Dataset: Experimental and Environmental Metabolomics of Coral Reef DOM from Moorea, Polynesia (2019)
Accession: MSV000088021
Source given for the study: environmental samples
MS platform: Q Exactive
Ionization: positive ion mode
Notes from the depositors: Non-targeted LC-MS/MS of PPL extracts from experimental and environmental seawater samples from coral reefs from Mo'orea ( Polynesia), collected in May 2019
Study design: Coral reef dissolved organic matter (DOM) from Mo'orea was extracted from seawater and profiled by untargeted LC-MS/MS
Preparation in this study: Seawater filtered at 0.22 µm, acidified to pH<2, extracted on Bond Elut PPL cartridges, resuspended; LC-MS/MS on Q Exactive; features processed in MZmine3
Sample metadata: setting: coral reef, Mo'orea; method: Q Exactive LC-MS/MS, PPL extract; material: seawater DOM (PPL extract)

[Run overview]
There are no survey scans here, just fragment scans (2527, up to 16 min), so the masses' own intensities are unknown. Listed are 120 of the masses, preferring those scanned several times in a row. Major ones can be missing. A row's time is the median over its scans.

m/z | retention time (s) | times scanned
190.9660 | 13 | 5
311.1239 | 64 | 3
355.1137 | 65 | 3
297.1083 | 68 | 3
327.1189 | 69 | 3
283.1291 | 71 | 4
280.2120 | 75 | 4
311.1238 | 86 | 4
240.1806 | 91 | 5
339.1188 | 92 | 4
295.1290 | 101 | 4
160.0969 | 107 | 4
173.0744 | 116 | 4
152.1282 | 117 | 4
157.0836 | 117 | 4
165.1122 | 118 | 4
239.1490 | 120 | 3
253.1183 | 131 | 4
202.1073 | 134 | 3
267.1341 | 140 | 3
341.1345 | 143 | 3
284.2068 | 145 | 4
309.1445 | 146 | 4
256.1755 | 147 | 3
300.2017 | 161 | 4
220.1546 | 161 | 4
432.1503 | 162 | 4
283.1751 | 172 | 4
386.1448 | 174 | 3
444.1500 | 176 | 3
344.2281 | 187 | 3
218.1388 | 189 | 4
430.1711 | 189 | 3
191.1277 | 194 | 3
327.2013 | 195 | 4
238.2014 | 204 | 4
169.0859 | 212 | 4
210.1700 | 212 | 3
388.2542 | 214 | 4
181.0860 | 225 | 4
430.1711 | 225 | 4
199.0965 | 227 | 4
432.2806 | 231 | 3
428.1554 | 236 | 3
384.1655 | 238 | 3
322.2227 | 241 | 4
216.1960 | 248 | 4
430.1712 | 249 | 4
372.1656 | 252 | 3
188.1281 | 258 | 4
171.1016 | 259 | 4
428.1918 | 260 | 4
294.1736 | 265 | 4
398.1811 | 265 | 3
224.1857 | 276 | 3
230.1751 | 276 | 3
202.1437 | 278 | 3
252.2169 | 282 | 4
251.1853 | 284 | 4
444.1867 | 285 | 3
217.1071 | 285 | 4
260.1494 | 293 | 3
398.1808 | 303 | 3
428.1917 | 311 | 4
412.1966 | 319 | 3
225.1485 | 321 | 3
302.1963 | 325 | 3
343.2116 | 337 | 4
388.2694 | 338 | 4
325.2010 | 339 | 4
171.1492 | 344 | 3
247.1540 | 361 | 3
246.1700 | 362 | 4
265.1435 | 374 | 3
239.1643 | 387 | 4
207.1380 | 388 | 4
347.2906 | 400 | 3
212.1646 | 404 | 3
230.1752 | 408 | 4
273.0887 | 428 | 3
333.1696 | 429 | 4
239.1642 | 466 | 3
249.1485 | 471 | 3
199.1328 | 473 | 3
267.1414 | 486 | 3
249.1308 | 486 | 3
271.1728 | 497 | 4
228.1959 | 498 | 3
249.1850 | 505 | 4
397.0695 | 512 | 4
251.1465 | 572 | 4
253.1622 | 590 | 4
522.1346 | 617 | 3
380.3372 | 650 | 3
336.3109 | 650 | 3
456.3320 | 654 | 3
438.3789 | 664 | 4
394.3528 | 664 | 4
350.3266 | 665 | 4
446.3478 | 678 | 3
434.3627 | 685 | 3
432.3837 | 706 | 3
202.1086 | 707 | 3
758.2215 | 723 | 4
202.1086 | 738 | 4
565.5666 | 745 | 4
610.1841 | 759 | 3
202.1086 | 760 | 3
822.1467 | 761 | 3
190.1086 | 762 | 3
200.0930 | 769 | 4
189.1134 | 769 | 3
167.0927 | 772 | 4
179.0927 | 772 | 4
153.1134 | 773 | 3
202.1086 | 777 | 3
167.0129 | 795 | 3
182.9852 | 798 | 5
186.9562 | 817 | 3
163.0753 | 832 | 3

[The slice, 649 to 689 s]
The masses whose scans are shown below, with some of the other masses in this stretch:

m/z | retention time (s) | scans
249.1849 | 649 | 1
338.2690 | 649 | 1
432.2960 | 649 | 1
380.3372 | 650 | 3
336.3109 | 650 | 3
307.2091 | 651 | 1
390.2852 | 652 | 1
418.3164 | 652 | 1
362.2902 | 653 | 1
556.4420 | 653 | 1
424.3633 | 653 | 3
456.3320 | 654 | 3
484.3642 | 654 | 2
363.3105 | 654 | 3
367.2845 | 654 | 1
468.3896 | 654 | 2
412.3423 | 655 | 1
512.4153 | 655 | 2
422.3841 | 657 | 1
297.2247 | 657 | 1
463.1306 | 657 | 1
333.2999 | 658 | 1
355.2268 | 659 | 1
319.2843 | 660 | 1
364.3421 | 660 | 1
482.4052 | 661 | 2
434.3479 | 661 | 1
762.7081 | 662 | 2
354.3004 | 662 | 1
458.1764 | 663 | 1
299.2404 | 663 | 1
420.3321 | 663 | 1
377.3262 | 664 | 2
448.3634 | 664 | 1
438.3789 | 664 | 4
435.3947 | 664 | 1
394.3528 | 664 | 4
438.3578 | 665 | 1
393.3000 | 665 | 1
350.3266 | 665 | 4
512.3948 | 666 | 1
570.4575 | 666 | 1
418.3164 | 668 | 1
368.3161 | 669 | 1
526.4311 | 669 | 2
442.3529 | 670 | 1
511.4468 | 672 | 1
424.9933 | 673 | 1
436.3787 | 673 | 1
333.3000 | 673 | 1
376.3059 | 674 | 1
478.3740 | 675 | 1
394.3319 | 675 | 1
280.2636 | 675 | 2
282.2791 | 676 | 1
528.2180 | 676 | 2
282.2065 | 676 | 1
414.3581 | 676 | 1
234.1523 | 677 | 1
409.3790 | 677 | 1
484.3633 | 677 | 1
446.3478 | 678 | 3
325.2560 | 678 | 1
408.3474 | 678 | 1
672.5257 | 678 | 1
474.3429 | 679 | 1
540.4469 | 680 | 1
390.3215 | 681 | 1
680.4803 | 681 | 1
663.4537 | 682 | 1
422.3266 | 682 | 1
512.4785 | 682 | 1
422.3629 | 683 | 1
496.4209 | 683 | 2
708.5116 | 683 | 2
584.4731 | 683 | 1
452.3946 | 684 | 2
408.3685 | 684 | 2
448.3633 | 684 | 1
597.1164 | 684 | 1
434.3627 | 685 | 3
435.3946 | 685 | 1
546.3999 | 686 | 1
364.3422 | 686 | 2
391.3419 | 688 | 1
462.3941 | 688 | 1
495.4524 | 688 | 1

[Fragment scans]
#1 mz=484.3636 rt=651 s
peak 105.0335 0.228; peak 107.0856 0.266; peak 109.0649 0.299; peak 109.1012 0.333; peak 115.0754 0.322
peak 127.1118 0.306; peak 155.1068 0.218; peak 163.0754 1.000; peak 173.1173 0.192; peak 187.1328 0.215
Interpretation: Composition C27H50NO6+; not identified further. (p = 0.96).
Peaks:
m/z 105.0335 C7H5O+
m/z 107.0856 C8H11+
m/z 109.0649 C7H9O+
m/z 109.1012 C8H13+
m/z 115.0754 C6H11O2+
m/z 127.1118 C8H15O+
m/z 155.1068 C9H15O2+
m/z 163.0754 C10H11O2+
m/z 173.1173 C9H17O3+
m/z 187.1328 C10H19O3+

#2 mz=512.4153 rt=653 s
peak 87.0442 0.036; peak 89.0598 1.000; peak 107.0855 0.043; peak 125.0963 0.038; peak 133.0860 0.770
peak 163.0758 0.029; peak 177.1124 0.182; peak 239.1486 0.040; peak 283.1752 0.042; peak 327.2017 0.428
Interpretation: C26H58NO8+; most likely C26H54O8 as [M+NH4]+. No structure assigned. (p = 0.94).
Peaks:
m/z 89.0598 C4H9O2+
m/z 107.0855 C8H11+
m/z 133.0860 C6H13O3+
m/z 177.1124 C8H17O4+
m/z 283.1752 C12H27O7+
m/z 327.2017 C14H31O8+ (loss of C12H27N)

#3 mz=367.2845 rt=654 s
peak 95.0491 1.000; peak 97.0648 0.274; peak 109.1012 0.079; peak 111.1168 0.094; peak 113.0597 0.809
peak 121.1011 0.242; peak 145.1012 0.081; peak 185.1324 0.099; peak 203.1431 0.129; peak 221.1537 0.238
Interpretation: Composition C22H39O4+; not identified further. (p = 0.95).
Peaks:
m/z 95.0491 C6H7O+
m/z 97.0648 C6H9O+
m/z 109.1012 C8H13+
m/z 111.1168 C8H15+
m/z 113.0597 C6H9O2+
m/z 121.1011 C9H13+
m/z 145.1012 C11H13+
m/z 185.1324 C14H17+
m/z 221.1537 C14H21O2+ (loss of C8H18O2)

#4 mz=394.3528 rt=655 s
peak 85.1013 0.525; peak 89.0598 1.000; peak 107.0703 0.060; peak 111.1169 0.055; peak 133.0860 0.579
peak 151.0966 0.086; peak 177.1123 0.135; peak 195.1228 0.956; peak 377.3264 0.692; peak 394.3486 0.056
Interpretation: C21H48NO5+; most likely C21H44O5 as [M+NH4]+. No structure assigned. (p = 0.99).
Peaks:
m/z 85.1013 C6H13+
m/z 107.0703 C4H11O3+
m/z 111.1169 C8H15+
m/z 151.0966 C6H15O4+
m/z 195.1228 C8H19O5+ (loss of C13H29N)
m/z 377.3264 C21H45O5+ (loss of NH3)
m/z 394.3486 C21H48NO5+ (precursor)
Chance of each structure for C21H44O5 [M+NH4]+:
2-[2-[2-(2-tridecoxyethoxy)ethoxy]ethoxy]ethanol, CCCCCCCCCCCCCOCCOCCOCCOCCO (0.39)
2-[2-[2-[2-(11-methyldodecoxy)ethoxy]ethoxy]ethoxy]ethanol, CC(C)CCCCCCCCCCOCCOCCOCCOCCO (0.11)
CCCCCCCCCC(C)CCOCCOCCOCCOCCO (in silico) (0.03)
none of these (0.47)

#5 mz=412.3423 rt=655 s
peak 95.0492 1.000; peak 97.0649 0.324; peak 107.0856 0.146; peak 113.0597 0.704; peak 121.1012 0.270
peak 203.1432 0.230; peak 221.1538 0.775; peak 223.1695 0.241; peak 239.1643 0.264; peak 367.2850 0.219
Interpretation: Composition C24H46NO4+; not identified further. (p = 0.92).
Peaks:
m/z 95.0492 C6H7O+
m/z 97.0649 C6H9O+
m/z 107.0856 C8H11+
m/z 113.0597 C6H9O2+
m/z 121.1012 C9H13+
m/z 203.1432 C14H19O+
m/z 221.1538 C14H21O2+
m/z 223.1695 C14H23O2+ (loss of C10H23NO2)
m/z 239.1643 C14H23O3+ (loss of C10H23NO)
m/z 367.2850 C22H39O4+ (loss of C2H7N)

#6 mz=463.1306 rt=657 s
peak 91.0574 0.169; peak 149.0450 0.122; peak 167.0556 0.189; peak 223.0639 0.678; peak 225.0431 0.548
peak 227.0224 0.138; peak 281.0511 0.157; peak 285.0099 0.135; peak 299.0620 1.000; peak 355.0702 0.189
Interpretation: C23H25F3N2O5S, [M+H-2H2O]+, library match (level 2). SMILES OC(=O)C1Cc2cccc(S(=O)(=O)N3C(C)CN(c4ccc(OC(F)(F)F)cc4)CC3C)c2C1.
Peaks:
m/z 91.0574 C4H11S+
m/z 299.0620 C16H9F2N2O2+ (loss of C7H13FOS)
m/z 355.0702 C19H13F2N2OS+ (loss of C4H9FO2)

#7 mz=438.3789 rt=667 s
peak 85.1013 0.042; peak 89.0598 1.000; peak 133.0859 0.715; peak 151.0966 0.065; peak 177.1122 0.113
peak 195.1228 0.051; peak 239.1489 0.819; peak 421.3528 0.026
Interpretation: C23H52NO6+; most likely C23H48O6 as [M+NH4]+. No structure assigned. (p = 0.95).
Peaks:
m/z 85.1013 C6H13+
m/z 151.0966 C6H15O4+
m/z 195.1228 C8H19O5+
m/z 239.1489 C10H23O6+ (loss of C13H29N)
Chance of each structure for C23H48O6 [M+NH4]+:
2-[2-[2-[2-(2-tridecoxyethoxy)ethoxy]ethoxy]ethoxy]ethanol, CCCCCCCCCCCCCOCCOCCOCCOCCOCCO (0.22)
CCCCCCCCCCCC(C)OCCOCCOCCOCCOCCO (in silico) (0.05)
none of these (0.73)

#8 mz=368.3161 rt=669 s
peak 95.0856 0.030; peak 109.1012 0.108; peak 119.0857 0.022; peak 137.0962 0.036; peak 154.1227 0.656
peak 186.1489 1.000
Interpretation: C22H42NO3+; most likely C22H41NO3 as [M+H]+. No structure assigned. (p = 0.98).
Peaks:
m/z 109.1012 C8H13+
m/z 154.1227 C9H16NO+
m/z 186.1489 C10H20NO2+ (loss of C12H22O)

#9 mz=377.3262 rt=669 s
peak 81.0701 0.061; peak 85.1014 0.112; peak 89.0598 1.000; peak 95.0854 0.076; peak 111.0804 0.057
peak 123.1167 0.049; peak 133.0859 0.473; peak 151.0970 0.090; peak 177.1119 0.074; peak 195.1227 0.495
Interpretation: This mass peaks at the same time as that of scan 4, and together they fit one molecule, C21H44O5, as [M+NH4]+ there and [M+H]+ here. [M+H]+ of C21H44O5; a weak lead is 2-[2-[2-(2-tridecoxyethoxy)ethoxy]ethoxy]ethanol, CCCCCCCCCCCCCOCCOCCOCCOCCO or something close to it. (p = 0.60).
Peaks:
m/z 81.0701 C6H9+
m/z 85.1014 C6H13+
m/z 95.0854 C7H11+
m/z 111.0804 C7H11O+
m/z 123.1167 C9H15+
m/z 151.0970 C6H15O4+
m/z 195.1227 C8H19O5+ (loss of C13H26)

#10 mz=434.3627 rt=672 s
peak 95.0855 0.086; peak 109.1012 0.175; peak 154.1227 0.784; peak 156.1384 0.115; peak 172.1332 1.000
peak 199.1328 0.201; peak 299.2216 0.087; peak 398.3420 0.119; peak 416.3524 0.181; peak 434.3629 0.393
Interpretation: Composition C27H48NO3+; not identified further. (p = 0.99).
Peaks:
m/z 95.0855 C7H11+
m/z 109.1012 C8H13+
m/z 154.1227 C9H16NO+
m/z 156.1384 C9H18NO+
m/z 172.1332 C9H18NO2+
m/z 199.1328 C11H19O3+
m/z 398.3420 C27H44NO+ (loss of 2 H2O)
m/z 416.3524 C27H46NO2+ (loss of H2O)
m/z 434.3629 C27H48NO3+ (precursor)

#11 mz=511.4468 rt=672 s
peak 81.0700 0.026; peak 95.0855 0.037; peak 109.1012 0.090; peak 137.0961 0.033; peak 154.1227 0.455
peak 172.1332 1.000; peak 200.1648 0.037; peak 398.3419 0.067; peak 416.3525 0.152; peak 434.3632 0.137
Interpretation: Composition C30H59N2O4+; not identified further. (p = 0.91).
Peaks:
m/z 109.1012 C8H13+
m/z 154.1227 C9H16NO+
m/z 172.1332 C9H18NO2+
m/z 398.3419 C27H44NO+
m/z 416.3525 C27H46NO2+
m/z 434.3632 C27H48NO3+

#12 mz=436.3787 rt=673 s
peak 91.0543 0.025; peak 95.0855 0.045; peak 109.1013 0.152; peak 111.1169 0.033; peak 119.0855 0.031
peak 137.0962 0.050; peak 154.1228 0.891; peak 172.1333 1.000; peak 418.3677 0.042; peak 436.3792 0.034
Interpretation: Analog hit: FA 18:1 amide of gamma-aminobutyric acid | [M+H]+ | delta +68.0626 | +C5H8. Ion C27H50NO3+, neutral C27H49NO3. The scaffold is a hypothesis.
Peaks:
m/z 91.0543 C7H7+
m/z 95.0855 C7H11+
m/z 109.1013 C8H13+
m/z 111.1169 C8H15+
m/z 154.1228 C9H16NO+
m/z 172.1333 C9H18NO2+
m/z 436.3792 C27H50NO3+ (precursor)

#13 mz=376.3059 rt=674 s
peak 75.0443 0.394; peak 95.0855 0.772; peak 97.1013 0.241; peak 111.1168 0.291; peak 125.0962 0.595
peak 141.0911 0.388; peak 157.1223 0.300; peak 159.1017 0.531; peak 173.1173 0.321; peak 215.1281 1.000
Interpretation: C20H42NO5+; most likely C20H38O5 as [M+NH4]+. No structure assigned. A better scan would help confirm this. (p = 0.76).
Peaks:
m/z 75.0443 C3H7O2+
m/z 95.0855 C7H11+
m/z 97.1013 C7H13+
m/z 111.1168 C8H15+
m/z 125.0962 C8H13O+
m/z 141.0911 C8H13O2+
m/z 157.1223 C9H17O2+
m/z 159.1017 C8H15O3+
m/z 173.1173 C9H17O3+

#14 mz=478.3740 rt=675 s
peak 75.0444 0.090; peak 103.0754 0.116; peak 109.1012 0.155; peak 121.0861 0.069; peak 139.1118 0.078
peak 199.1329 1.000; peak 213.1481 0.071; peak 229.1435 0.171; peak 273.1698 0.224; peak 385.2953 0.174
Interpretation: C25H52NO7+; most likely C25H48O7 as [M+NH4]+. No structure assigned. (p = 0.93).
Peaks:
m/z 75.0444 C3H7O2+
m/z 103.0754 C5H11O2+
m/z 109.1012 C8H13+
m/z 121.0861 C5H13O3+
m/z 139.1118 C9H15O+
m/z 199.1329 C11H19O3+
m/z 213.1481 C12H21O3+
m/z 229.1435 C12H21O4+
m/z 385.2953 C22H41O5+

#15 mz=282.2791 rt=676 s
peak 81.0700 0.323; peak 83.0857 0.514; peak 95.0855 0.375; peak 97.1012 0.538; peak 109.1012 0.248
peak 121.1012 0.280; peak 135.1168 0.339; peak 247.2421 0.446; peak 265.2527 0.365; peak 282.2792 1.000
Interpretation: Tentatively the lipid FA 18:1 amide (C18H35NO, [M+H]+). (p = 0.64).
Peaks:
m/z 81.0700 C6H9+
m/z 83.0857 C6H11+ (loss of C12H25NO)
m/z 95.0855 C7H11+ (loss of C11H25NO)
m/z 97.1012 C7H13+ (loss of C11H23NO)
m/z 109.1012 C8H13+ (loss of C10H23NO)
m/z 121.1012 C9H13+
m/z 135.1168 C10H15+
m/z 247.2421 C18H31+ (loss of H2O + NH3)
m/z 265.2527 C18H33O+ (loss of NH3)
m/z 282.2792 C18H36NO+ (precursor)

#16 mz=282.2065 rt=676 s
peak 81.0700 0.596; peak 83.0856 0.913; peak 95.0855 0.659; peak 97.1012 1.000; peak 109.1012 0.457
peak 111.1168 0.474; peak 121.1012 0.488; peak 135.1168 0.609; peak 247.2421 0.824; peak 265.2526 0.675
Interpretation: Best ion formula, uncertain: C16H28NO3+. (p = 0.65).
Peaks:
m/z 81.0700 C6H9+
m/z 83.0856 C6H11+ (loss of C10H17NO3)
m/z 95.0855 C7H11+ (loss of C9H17NO3)
m/z 97.1012 C7H13+ (loss of C9H15NO3)
m/z 109.1012 C8H13+ (loss of C8H15NO3)
m/z 111.1168 C8H15+ (loss of C8H13NO3)
m/z 121.1012 C9H13+ (loss of C7H15NO3)
m/z 135.1168 C10H15+ (loss of C6H13NO3)

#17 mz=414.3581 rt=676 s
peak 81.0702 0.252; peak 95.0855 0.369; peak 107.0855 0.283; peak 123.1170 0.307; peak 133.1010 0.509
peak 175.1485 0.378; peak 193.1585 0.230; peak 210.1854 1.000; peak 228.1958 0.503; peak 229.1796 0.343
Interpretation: Best ion formula, uncertain: C24H48NO4+. (p = 0.85).
Peaks:
m/z 81.0702 C6H9+
m/z 95.0855 C7H11+
m/z 107.0855 C8H11+
m/z 123.1170 C9H15+
m/z 133.1010 C10H13+
m/z 175.1485 C13H19+
m/z 193.1585 C13H21O+
m/z 210.1854 C13H24NO+
m/z 228.1958 C13H26NO2+ (loss of C11H22O2)
m/z 229.1796 C13H25O3+ (loss of C11H23NO)

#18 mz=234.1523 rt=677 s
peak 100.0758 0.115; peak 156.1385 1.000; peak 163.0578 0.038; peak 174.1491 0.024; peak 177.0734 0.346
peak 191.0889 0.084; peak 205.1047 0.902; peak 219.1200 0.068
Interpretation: Small ions: 156.1385 C9H18NO+, 100.0758 C5H10NO+. No formula scored well. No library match.

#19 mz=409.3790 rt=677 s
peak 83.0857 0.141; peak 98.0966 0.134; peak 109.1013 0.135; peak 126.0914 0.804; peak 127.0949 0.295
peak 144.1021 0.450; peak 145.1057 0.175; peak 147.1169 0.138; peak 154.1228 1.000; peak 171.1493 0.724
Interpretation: C25H49N2O2+; most likely C25H48N2O2 as [M+H]+. No structure assigned. A better scan would help confirm this. (p = 0.88).
Peaks:
m/z 83.0857 C6H11+
m/z 98.0966 C6H12N+
m/z 109.1013 C8H13+
m/z 126.0914 C7H12NO+
m/z 144.1021 C7H14NO2+
m/z 147.1169 C11H15+
m/z 154.1228 C9H16NO+
m/z 171.1493 C9H19N2O+

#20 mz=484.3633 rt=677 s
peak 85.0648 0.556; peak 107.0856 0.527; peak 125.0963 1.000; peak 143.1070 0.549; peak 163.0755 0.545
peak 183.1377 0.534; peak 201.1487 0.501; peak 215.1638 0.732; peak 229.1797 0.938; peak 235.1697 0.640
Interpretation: Best ion formula, uncertain: C27H50NO6+. (p = 0.74).
Peaks:
m/z 85.0648 C5H9O+
m/z 107.0856 C8H11+
m/z 125.0963 C8H13O+
m/z 143.1070 C8H15O2+
m/z 163.0755 C10H11O2+
m/z 183.1377 C11H19O2+
m/z 201.1487 C11H21O3+
m/z 215.1638 C12H23O3+
m/z 229.1797 C13H25O3+
m/z 235.1697 C15H23O2+

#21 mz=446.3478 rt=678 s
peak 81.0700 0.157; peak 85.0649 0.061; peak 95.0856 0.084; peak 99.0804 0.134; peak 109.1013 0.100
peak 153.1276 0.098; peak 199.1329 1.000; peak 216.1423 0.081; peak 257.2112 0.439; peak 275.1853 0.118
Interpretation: C24H48NO6+; most likely C24H44O6 as [M+NH4]+. No structure assigned. (p = 0.81).
Peaks:
m/z 81.0700 C6H9+
m/z 85.0649 C5H9O+
m/z 95.0856 C7H11+
m/z 99.0804 C6H11O+
m/z 109.1013 C8H13+
m/z 153.1276 C10H17O+
m/z 199.1329 C11H19O3+
m/z 257.2112 C15H29O3+ (loss of C9H19NO3)
m/z 275.1853 C14H27O5+ (loss of C10H21NO)

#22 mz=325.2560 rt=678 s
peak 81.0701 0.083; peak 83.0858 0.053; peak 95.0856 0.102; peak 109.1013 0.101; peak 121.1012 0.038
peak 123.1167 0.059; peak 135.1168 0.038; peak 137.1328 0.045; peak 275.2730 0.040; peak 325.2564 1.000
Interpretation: Best ion formula, uncertain: C20H37OS+. (p = 0.53).
Peaks:
m/z 81.0701 C6H9+
m/z 83.0858 C6H11+
m/z 95.0856 C7H11+
m/z 109.1013 C8H13+
m/z 121.1012 C9H13+
m/z 123.1167 C9H15+
m/z 135.1168 C10H15+ (loss of C10H22OS)
m/z 137.1328 C10H17+ (loss of C10H20OS)
m/z 275.2730 C20H35+ (loss of H2OS)
m/z 325.2564 C20H37OS+ (precursor)

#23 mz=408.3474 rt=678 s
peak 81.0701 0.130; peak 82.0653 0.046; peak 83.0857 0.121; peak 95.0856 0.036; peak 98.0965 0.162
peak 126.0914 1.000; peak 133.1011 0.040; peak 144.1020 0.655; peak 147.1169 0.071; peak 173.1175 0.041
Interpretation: C25H46NO3+; most likely C25H45NO3 as [M+H]+. No structure assigned. (p = 0.79).
Peaks:
m/z 81.0701 C6H9+
m/z 82.0653 C5H8N+
m/z 83.0857 C6H11+
m/z 98.0965 C6H12N+
m/z 126.0914 C7H12NO+
m/z 144.1020 C7H14NO2+
m/z 147.1169 C11H15+
m/z 173.1175 C9H17O3+

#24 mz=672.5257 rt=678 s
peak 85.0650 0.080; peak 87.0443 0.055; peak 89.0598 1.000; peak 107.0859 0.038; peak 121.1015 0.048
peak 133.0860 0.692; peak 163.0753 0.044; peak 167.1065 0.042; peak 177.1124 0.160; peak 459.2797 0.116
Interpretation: C34H74NO11+; most likely C34H70O11 as [M+NH4]+. No structure assigned. (p = 0.90).
Peaks:
m/z 85.0650 C5H9O+
m/z 87.0443 C4H7O2+
m/z 89.0598 C4H9O2+
m/z 121.1015 C9H13+
m/z 133.0860 C6H13O3+
m/z 163.0753 C10H11O2+
m/z 167.1065 C10H15O2+
m/z 177.1124 C8H17O4+
m/z 459.2797 C20H43O11+
Chance of each structure for C34H70O11 [M+NH4]+:
CCCCCCCCCCCCCCOCCOCCOCCOCCOCCOCCOCCOCCOCCOCCO (0.28)
CCCCCCCCCCCCC(C)OCCOCCOCCOCCOCCOCCOCCOCCOCCOCCO (in silico) (0.05)
none of these (0.67)

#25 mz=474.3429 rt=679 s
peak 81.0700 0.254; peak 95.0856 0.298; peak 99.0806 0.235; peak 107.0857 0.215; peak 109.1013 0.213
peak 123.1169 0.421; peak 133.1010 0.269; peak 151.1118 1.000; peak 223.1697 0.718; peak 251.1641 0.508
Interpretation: Best ion formula, uncertain: C25H48NO7+. (p = 0.66).
Peaks:
m/z 81.0700 C6H9+
m/z 95.0856 C7H11+
m/z 99.0806 C6H11O+
m/z 107.0857 C8H11+
m/z 109.1013 C8H13+
m/z 123.1169 C9H15+
m/z 133.1010 C10H13+
m/z 151.1118 C10H15O+
m/z 223.1697 C14H23O2+
m/z 251.1641 C15H23O3+

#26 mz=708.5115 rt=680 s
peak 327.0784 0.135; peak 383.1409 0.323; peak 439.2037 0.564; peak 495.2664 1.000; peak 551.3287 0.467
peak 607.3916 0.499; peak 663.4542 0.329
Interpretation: Neutral losses: C2H7N to 663.4542. Formula candidates: C44H71NO4P+, score 0.18. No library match.

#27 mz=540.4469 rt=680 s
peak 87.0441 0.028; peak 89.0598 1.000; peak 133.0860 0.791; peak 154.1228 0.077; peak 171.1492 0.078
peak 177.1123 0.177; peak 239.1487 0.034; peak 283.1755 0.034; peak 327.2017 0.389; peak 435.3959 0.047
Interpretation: [M+NH4]+ of C28H58O8; a weak lead is CCCCCCCCCCCCCCOCCOCCOCCOCCOCCOCCOCCO or something close to it. (p = 0.59).
Peaks:
m/z 154.1228 C9H16NO+
m/z 327.2017 C14H31O8+

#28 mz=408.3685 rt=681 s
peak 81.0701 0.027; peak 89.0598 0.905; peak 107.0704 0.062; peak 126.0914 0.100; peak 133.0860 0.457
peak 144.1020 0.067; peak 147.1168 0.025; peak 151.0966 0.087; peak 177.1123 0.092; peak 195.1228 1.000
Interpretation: [M+NH4]+ of C22H46O5; a weak lead is 2-[2-[2-(2-tetradecoxyethoxy)ethoxy]ethoxy]ethanol, CCCCCCCCCCCCCCOCCOCCOCCOCCO or something close to it. (p = 0.63).
Peaks:
m/z 107.0704 C4H11O3+
m/z 151.0966 C6H15O4+
m/z 195.1228 C8H19O5+

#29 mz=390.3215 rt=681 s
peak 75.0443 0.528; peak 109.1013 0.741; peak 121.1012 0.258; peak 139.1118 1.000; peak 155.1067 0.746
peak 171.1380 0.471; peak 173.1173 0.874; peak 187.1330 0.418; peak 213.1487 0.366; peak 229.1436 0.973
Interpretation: Best ion formula, uncertain: C21H44NO5+. (p = 0.67).
Peaks:
m/z 75.0443 C3H7O2+
m/z 109.1013 C8H13+
m/z 121.1012 C9H13+
m/z 139.1118 C9H15O+
m/z 155.1067 C9H15O2+
m/z 171.1380 C10H19O2+
m/z 173.1173 C9H17O3+
m/z 187.1330 C10H19O3+
m/z 213.1487 C12H21O3+

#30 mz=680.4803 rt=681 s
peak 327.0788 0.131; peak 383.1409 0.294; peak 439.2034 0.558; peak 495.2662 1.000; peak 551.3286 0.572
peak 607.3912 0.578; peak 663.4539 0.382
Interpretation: [M+NH4]+ of C42H63O4P, probably Tris(2,4-di-tert-butylphenyl)phosphate, CC(C)(C)c1ccc(OP(=O)(Oc2ccc(C(C)(C)C)cc2C(C)(C)C)Oc2ccc(C(C)(C)C)cc2C(C)(C)C)c(C(C)(C)C)c1. (p = 0.84).
Peaks:
m/z 327.0788 C18H16O4P+
m/z 383.1409 C22H24O4P+
m/z 439.2034 C26H32O4P+
m/z 495.2662 C30H40O4P+ (loss of C12H27N)
m/z 551.3286 C34H48O4P+ (loss of C8H19N)
m/z 607.3912 C38H56O4P+ (loss of C4H11N)
m/z 663.4539 C42H64O4P+ (loss of NH3)
Chance of each structure for C42H63O4P [M+NH4]+:
Tris(2,4-di-tert-butylphenyl)phosphate, CC(C)(C)c1ccc(OP(=O)(Oc2ccc(C(C)(C)C)cc2C(C)(C)C)Oc2ccc(C(C)(C)C)cc2C(C)(C)C)c(C(C)(C)C)c1 (0.84)
none of these (0.16)

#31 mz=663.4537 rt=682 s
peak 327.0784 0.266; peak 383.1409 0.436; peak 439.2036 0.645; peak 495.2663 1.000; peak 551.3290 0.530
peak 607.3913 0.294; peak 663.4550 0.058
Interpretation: Comes out with scan 30, and together they fit one molecule, C42H63O4P, as [M+NH4]+ there and [M+H]+ here. Putatively Tris(2,4-di-tert-butylphenyl)phosphate (C42H63O4P, [M+H]+): CC(C)(C)c1ccc(OP(=O)(Oc2ccc(C(C)(C)C)cc2C(C)(C)C)Oc2ccc(C(C)(C)C)cc2C(C)(C)C)c(C(C)(C)C)c1 Isomers are not excluded.
Peaks:
m/z 383.1409 C22H24O4P+
m/z 439.2036 C26H32O4P+
m/z 495.2663 C30H40O4P+ (loss of C12H24)
m/z 551.3290 C34H48O4P+ (loss of C8H16)
m/z 607.3913 C38H56O4P+ (loss of C4H8)
m/z 663.4550 C42H64O4P+ (precursor)

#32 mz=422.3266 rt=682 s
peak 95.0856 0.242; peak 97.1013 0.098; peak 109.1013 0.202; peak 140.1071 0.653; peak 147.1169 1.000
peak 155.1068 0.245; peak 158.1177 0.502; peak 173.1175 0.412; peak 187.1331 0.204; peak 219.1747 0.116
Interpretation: Best ion formula, uncertain: C25H44NO4+. (p = 0.88).
Peaks:
m/z 95.0856 C7H11+
m/z 97.1013 C7H13+
m/z 109.1013 C8H13+
m/z 147.1169 C11H15+
m/z 155.1068 C9H15O2+
m/z 158.1177 C8H16NO2+
m/z 173.1175 C9H17O3+
m/z 187.1331 C10H19O3+
m/z 219.1747 C15H23O+

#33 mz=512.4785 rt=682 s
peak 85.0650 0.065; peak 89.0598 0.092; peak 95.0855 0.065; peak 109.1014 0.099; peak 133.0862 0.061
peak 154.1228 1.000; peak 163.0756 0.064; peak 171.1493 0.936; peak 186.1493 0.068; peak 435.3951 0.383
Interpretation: Formula candidates: C30H62N3O3+, score 0.55. Top candidate: [M+H]+ of C30H61N3O3. Assuming C30H62N3O3+: assigned ions: 435.3951 C27H51N2O2+, 186.1493 C10H20NO2+, 171.1493 C9H19N2O+, 163.0756 C10H11O2+, 154.1228 C9H16NO+, 109.1014 C8H13+, 95.0855 C7H11+, 85.0650 C5H9O+. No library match.

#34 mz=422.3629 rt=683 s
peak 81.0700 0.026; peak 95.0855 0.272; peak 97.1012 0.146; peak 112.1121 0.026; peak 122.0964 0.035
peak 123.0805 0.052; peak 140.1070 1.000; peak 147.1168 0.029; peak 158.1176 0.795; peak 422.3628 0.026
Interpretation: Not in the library, but it fragments like FA 18:1 amide of gamma-aminobutyric acid offset by +54.0470 = +C4H6. Ion C26H48NO3+, neutral C26H47NO3. The scaffold is a hypothesis.
Peaks:
m/z 81.0700 C6H9+
m/z 95.0855 C7H11+
m/z 97.1012 C7H13+
m/z 123.0805 C8H11O+
m/z 140.1070 C8H14NO+
m/z 147.1168 C11H15+
m/z 158.1176 C8H16NO2+
m/z 422.3628 C26H48NO3+ (precursor)

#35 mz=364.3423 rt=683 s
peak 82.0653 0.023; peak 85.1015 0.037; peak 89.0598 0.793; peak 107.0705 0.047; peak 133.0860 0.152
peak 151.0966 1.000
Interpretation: [M+NH4]+ of C20H42O4; a weak lead is 2-[2-(2-tetradecoxyethoxy)ethoxy]ethanol, CCCCCCCCCCCCCCOCCOCCOCCO or something close to it. (p = 0.60).
Peaks:
m/z 107.0705 C4H11O3+
m/z 151.0966 C6H15O4+

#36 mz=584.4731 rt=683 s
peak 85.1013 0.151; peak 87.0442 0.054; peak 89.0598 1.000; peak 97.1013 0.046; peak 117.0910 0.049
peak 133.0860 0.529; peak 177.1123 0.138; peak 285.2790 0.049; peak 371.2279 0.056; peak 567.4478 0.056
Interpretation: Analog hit: Polidocanol | CCCCCCCCCCCCOCCOCCOCCOCCOCCOCCOCCOCCOCCO | [M+NH4]+ | delta -15.9949 | -O. Formula C30H62O9, [M+NH4]+. Reads as one oxygen fewer (a deoxy form). The formula is firmer than the structure.
Peaks:
m/z 85.1013 C6H13+
m/z 87.0442 C4H7O2+
m/z 89.0598 C4H9O2+
m/z 97.1013 C7H13+
m/z 117.0910 C6H13O2+
m/z 133.0860 C6H13O3+
m/z 177.1123 C8H17O4+
m/z 285.2790 C18H37O2+
m/z 371.2279 C16H35O9+
m/z 567.4478 C30H63O9+ (loss of NH3)

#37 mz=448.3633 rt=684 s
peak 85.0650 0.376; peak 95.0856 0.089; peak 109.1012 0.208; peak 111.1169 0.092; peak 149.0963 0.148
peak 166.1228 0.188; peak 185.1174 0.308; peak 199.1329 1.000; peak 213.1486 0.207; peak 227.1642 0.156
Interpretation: Best ion formula, uncertain: C24H50NO6+. A better scan would help confirm this. (p = 0.87).
Peaks:
m/z 85.0650 C5H9O+
m/z 95.0856 C7H11+
m/z 109.1012 C8H13+
m/z 111.1169 C8H15+
m/z 149.0963 C10H13O+
m/z 166.1228 C10H16NO+
m/z 185.1174 C10H17O3+
m/z 199.1329 C11H19O3+
m/z 213.1486 C12H21O3+
m/z 227.1642 C13H23O3+

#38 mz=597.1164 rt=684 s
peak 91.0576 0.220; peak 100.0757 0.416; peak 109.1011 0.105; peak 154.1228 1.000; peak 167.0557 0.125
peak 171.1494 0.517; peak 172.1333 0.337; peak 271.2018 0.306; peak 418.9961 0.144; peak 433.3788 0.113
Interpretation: Reads as siloxane background ion. A better scan would help confirm this. (p = 0.93)

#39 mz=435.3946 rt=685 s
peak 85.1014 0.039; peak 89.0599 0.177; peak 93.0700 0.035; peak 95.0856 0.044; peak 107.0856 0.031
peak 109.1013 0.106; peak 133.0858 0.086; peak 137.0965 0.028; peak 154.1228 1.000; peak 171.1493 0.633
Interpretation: Composition C27H51N2O2+; not identified further. (p = 0.99).
Peaks:
m/z 95.0856 C7H11+
m/z 109.1013 C8H13+
m/z 154.1228 C9H16NO+
m/z 171.1493 C9H19N2O+

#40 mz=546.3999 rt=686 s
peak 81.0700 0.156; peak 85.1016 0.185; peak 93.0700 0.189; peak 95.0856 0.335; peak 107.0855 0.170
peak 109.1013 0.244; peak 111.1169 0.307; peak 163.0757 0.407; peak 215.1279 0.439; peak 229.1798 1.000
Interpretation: Best ion formula, uncertain: C29H56NO8+.
Peaks:
m/z 81.0700 C6H9+
m/z 85.1016 C6H13+
m/z 93.0700 C7H9+
m/z 95.0856 C7H11+
m/z 107.0855 C8H11+
m/z 109.1013 C8H13+
m/z 111.1169 C8H15+
m/z 163.0757 C10H11O2+
m/z 215.1279 C11H19O4+
m/z 229.1798 C13H25O3+

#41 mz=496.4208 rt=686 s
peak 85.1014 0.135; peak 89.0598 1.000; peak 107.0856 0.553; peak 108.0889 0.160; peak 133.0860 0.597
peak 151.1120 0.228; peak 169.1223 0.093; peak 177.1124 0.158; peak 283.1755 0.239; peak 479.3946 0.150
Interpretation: C26H58NO7+; most likely C26H54O7 as [M+NH4]+. No structure assigned. (p = 0.74).
Peaks:
m/z 85.1014 C6H13+
m/z 107.0856 C8H11+
m/z 151.1120 C10H15O+
m/z 169.1223 C10H17O2+
m/z 283.1755 C12H27O7+
m/z 479.3946 C26H55O7+ (loss of NH3)
Chance of each structure for C26H54O7 [M+NH4]+:
3,6,9,12,15,18-Hexaoxadotriacontan-1-ol, CCCCCCCCCCCCCCOCCOCCOCCOCCOCCOCCO (0.38)
none of these (0.62)

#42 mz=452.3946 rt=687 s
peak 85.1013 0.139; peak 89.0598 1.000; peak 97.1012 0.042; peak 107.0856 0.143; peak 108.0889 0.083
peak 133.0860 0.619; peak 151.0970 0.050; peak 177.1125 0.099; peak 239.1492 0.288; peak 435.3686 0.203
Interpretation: [M+NH4]+ of C24H50O6; a weak lead is CCCCCCCCCCCCCCOCCOCCOCCOCCOCCO or something close to it. (p = 0.52).
Peaks:
m/z 85.1013 C6H13+
m/z 97.1012 C7H13+
m/z 107.0856 C8H11+
m/z 151.0970 C6H15O4+
m/z 239.1492 C10H23O6+
m/z 435.3686 C24H51O6+ (loss of NH3)
Chance of each structure for C24H50O6 [M+NH4]+:
CCCCCCCCCCCCCCOCCOCCOCCOCCOCCO (0.22)
none of these (0.78)

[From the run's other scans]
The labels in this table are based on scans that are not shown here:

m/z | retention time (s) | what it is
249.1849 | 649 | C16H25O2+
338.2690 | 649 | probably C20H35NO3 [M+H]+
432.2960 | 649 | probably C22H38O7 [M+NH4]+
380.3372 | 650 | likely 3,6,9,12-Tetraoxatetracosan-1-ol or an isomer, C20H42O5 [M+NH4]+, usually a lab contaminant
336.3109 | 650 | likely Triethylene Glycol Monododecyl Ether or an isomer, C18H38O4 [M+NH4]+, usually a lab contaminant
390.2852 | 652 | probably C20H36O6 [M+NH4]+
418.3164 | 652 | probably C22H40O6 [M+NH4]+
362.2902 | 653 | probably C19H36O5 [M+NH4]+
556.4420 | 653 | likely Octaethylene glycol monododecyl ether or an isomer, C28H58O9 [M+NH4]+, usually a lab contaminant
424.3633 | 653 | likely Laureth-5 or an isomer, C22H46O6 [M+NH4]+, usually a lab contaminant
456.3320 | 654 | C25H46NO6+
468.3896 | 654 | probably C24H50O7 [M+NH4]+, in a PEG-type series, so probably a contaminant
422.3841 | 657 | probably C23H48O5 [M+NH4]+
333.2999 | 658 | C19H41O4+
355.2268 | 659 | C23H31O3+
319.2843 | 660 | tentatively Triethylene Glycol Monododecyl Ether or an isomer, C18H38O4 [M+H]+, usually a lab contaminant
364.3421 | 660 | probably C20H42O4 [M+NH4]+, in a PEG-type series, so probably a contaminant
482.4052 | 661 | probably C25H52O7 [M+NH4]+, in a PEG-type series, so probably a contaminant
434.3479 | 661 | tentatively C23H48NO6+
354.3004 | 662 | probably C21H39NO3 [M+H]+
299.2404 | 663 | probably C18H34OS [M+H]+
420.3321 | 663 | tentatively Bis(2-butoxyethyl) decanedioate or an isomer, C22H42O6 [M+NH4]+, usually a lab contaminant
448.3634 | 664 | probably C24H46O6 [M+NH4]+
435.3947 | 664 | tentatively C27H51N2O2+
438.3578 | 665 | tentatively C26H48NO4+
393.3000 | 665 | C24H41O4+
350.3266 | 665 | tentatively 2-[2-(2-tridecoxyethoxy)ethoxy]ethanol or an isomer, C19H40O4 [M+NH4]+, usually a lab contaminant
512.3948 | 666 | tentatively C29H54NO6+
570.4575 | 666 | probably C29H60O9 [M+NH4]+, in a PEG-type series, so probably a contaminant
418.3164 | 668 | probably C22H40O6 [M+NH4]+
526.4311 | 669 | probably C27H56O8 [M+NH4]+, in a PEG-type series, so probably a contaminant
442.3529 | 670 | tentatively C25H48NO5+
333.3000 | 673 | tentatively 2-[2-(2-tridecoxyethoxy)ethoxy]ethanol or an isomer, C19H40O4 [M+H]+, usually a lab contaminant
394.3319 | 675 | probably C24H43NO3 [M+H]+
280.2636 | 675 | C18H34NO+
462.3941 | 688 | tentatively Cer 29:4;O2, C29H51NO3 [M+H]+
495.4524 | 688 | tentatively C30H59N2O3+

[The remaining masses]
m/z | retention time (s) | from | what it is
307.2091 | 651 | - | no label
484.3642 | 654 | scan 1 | C27H50NO6+
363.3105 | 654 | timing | probably [M+H]+ of the molecule that gives 380.3372 (likely 3,6,9,12-Tetraoxatetracosan-1-ol or an isomer), usually a lab contaminant
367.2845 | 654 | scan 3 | C22H39O4+
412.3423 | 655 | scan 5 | C24H46NO4+
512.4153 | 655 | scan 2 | probably C26H54O8 [M+NH4]+, in a PEG-type series, so probably a contaminant
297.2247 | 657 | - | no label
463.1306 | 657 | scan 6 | putatively CC1CN(c2ccc(OC(F)(F)F)cc2)CC(C)N1S(=O)(=O)c1cccc2c1CC(C(=O)O)C2, C23H25F3N2O5S [M+H-2H2O]+
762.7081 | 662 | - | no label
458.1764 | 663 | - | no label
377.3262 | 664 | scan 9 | tentatively 2-[2-[2-(2-tridecoxyethoxy)ethoxy]ethoxy]ethanol or an isomer, C21H44O5 [M+H]+, usually a lab contaminant
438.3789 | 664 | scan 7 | probably C23H48O6 [M+NH4]+, in a PEG-type series, so probably a contaminant
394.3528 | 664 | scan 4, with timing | probably [M+NH4]+ of the molecule that gives 377.3262 (C21H44O5), usually a lab contaminant
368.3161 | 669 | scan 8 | probably C22H41NO3 [M+H]+
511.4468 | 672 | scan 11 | C30H59N2O4+
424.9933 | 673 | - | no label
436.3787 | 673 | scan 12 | probably C27H49NO3 [M+H]+
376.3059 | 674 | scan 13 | probably C20H38O5 [M+NH4]+
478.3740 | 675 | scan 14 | probably C25H48O7 [M+NH4]+
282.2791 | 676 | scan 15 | tentatively FA 18:1 amide, C18H35NO [M+H]+, usually a lab contaminant
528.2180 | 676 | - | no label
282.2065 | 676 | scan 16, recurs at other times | tentatively C16H28NO3+ (perhaps background, or a peak's tail)
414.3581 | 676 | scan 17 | tentatively C24H48NO4+
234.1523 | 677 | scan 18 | no label
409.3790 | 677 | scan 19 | probably C25H48N2O2 [M+H]+
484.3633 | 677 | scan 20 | tentatively C27H50NO6+
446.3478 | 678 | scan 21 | probably C24H44O6 [M+NH4]+
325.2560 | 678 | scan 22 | tentatively C20H37OS+
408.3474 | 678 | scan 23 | probably C25H45NO3 [M+H]+
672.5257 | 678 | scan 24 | probably C34H70O11 [M+NH4]+
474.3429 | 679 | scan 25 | tentatively C25H48NO7+
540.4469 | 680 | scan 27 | tentatively CCCCCCCCCCCCCCOCCOCCOCCOCCOCCOCCOCCO or an isomer, C28H58O8 [M+NH4]+, usually a lab contaminant
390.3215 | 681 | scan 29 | tentatively C21H44NO5+
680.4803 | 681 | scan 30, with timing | probably [M+NH4]+ of the molecule that gives 663.4537 (putatively Tris(2,4-di-tert-butylphenyl)phosphate), usually a lab contaminant
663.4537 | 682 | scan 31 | putatively Tris(2,4-di-tert-butylphenyl)phosphate, C42H63O4P [M+H]+, usually a lab contaminant
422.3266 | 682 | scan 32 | tentatively C25H44NO4+
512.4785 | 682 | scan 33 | no label
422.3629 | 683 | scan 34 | C26H48NO3+
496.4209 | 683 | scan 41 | probably C26H54O7 [M+NH4]+, in a PEG-type series, so probably a contaminant
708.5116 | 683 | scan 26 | no label
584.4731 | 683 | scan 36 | probably C30H62O9 [M+NH4]+, in a PEG-type series, so probably a contaminant
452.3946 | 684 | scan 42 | tentatively CCCCCCCCCCCCCCOCCOCCOCCOCCOCCO or an isomer, C24H50O6 [M+NH4]+, usually a lab contaminant
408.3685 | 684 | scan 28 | tentatively 2-[2-[2-(2-tetradecoxyethoxy)ethoxy]ethoxy]ethanol or an isomer, C22H46O5 [M+NH4]+, usually a lab contaminant
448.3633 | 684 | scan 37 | tentatively C24H50NO6+
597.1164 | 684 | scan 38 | probably a siloxane background ion
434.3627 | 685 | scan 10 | C27H48NO3+
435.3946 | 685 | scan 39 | C27H51N2O2+
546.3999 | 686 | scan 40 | tentatively C29H56NO8+
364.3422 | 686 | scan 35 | tentatively 2-[2-(2-tetradecoxyethoxy)ethoxy]ethanol or an isomer, C20H42O4 [M+NH4]+, usually a lab contaminant
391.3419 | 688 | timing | probably [M+H]+ of the molecule that gives 408.3685 (C22H46O5), usually a lab contaminant

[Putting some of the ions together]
- At 650 s, 2 masses probably come from one molecule, likely 3,6,9,12-Tetraoxatetracosan-1-ol or an isomer (C20H42O5), usually a lab contaminant: 380.3372 [M+NH4]+ and 363.3105 [M+H]+.
- At 664 s, 2 masses probably come from one molecule, tentatively 2-[2-[2-(2-tridecoxyethoxy)ethoxy]ethoxy]ethanol or an isomer (C21H44O5), usually a lab contaminant: 377.3262 [M+H]+ and 394.3528 [M+NH4]+.
- At 682 s, 2 masses probably come from one molecule, putatively Tris(2,4-di-tert-butylphenyl)phosphate (C42H63O4P), usually a lab contaminant: 663.4537 [M+H]+ and 680.4803 [M+NH4]+.
- At 684 s, 2 masses probably come from one molecule, tentatively 2-[2-[2-(2-tetradecoxyethoxy)ethoxy]ethoxy]ethanol or an isomer (C22H46O5), usually a lab contaminant: 408.3685 [M+NH4]+ and 391.3419 [M+H]+.